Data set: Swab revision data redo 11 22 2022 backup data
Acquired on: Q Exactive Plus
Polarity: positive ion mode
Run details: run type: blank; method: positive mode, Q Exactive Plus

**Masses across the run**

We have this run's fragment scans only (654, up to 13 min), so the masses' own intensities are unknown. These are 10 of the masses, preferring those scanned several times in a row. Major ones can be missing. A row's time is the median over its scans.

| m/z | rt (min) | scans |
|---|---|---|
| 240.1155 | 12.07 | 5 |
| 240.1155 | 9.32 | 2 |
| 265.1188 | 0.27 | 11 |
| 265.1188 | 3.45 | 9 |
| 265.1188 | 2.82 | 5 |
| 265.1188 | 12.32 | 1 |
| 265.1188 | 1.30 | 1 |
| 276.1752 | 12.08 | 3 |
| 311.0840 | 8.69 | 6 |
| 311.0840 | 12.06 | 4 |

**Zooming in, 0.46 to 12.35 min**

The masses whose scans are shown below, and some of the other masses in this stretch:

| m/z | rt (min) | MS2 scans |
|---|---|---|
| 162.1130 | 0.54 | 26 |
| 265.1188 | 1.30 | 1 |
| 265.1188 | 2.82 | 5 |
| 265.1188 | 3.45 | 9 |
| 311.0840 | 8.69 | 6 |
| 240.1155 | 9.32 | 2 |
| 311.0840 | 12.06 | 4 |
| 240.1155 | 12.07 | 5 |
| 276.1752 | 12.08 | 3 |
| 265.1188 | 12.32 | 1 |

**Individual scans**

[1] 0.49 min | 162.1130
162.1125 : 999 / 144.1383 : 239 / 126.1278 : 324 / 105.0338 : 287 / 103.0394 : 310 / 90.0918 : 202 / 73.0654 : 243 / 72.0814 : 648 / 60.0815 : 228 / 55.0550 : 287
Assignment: Ion formula C7H16NO3+; adduct and structure open.
Fragment ions:
- 55.0550: C4H7+ (loss of C3H9NO3)
- 60.0815: C3H10N+ (loss of C4H6O3)
- 72.0814: C4H10N+ (loss of C3H6O3)
- 73.0654: C4H9O+ (loss of C3H7NO2)
- 90.0918: C4H12NO+ (loss of C3H4O2)
- 103.0394: C4H7O3+ (loss of C3H9N)
- 162.1125: precursor

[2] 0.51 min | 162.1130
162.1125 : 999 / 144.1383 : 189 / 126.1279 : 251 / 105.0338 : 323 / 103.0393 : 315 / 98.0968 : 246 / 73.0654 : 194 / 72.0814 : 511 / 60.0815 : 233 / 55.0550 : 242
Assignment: Ion formula C7H16NO3+; adduct and structure open.
Fragment ions:
- 55.0550: C4H7+ (loss of C3H9NO3)
- 60.0815: C3H10N+ (loss of C4H6O3)
- 72.0814: C4H10N+ (loss of C3H6O3)
- 73.0654: C4H9O+ (loss of C3H7NO2)
- 98.0968: C6H12N+ (loss of CH2O2 + H2O)
- 103.0393: C4H7O3+ (loss of C3H9N)
- 162.1125: precursor

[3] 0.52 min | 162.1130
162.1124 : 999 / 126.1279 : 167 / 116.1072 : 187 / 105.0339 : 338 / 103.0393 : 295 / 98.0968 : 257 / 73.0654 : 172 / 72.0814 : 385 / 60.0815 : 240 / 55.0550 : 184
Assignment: Ion formula C7H16NO3+; adduct and structure open.
Fragment ions:
- 55.0550: C4H7+ (loss of C3H9NO3)
- 60.0815: C3H10N+ (loss of C4H6O3)
- 72.0814: C4H10N+ (loss of C3H6O3)
- 73.0654: C4H9O+ (loss of C3H7NO2)
- 98.0968: C6H12N+ (loss of CH2O2 + H2O)
- 103.0393: C4H7O3+ (loss of C3H9N)
- 116.1072: C6H14NO+ (loss of CH2O2)
- 162.1124: precursor

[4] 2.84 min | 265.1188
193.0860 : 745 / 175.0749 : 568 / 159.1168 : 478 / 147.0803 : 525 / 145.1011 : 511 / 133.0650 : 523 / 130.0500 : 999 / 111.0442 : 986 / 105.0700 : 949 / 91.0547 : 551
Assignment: Ion formula C13H17N2O4+; adduct and structure open. Class: Carboxylic acids and derivatives.
Fragment ions:
- 91.0547: C7H7+ (loss of C6H10N2O4)
- 105.0700: C8H9+ (loss of C5H8N2O4)
- 111.0442: C6H7O2+ (loss of C7H10N2O2)
- 130.0500: C5H8NO3+ (loss of C8H9NO)
- 133.0650: C9H9O+ (loss of C4H8N2O3)
- 145.1011: C11H13+ (loss of C2H4N2O4)
- 147.0803: C10H11O+ (loss of C3H6N2O3)
- 159.1168: C12H15+ (loss of CH2N2O4)
- 175.0749: C11H11O2+ (loss of C2H6N2O2)
- 193.0860: C11H13O3+ (loss of C2H4N2O)

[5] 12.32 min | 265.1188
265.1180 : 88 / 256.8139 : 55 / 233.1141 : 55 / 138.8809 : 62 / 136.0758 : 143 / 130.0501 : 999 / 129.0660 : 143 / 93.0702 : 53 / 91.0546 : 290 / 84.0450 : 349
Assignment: [M+H]+, C13H16N2O4, N=C(O)CCC(N=C(O)Cc1ccccc1)C(=O)O, Phenylacetylglutamine [level 2] Stereochemistry is not determined. Belongs to Organic acids and derivatives / Carboxylic acids and derivatives.
Fragment ions:
- 84.0450: C4H6NO+ (loss of C9H11NO3)
- 91.0546: C7H7+ benzyl/tropylium
- 129.0660: C5H9N2O2+ (loss of C8H8O2)
- 130.0501: C5H8NO3+ (piece *C(CCC(=N)O)C(=O)O)
- 136.0758: C8H10NO+ (piece *N=C(O)Cc1ccccc1)
- 265.1180: precursor

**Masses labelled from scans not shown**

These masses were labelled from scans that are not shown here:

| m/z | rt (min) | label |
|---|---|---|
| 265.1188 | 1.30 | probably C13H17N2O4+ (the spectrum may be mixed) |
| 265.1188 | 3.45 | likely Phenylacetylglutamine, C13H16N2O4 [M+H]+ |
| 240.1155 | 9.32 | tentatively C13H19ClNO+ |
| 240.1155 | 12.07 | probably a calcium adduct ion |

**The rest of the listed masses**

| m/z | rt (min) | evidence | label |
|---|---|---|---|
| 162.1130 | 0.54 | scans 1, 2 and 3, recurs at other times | C7H16NO3+ (perhaps background, or a peak's tail) |
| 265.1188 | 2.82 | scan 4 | C13H17N2O4+ |
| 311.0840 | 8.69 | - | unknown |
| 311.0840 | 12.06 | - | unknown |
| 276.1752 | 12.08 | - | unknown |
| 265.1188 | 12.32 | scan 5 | putatively Phenylacetylglutamine, C13H16N2O4 [M+H]+ |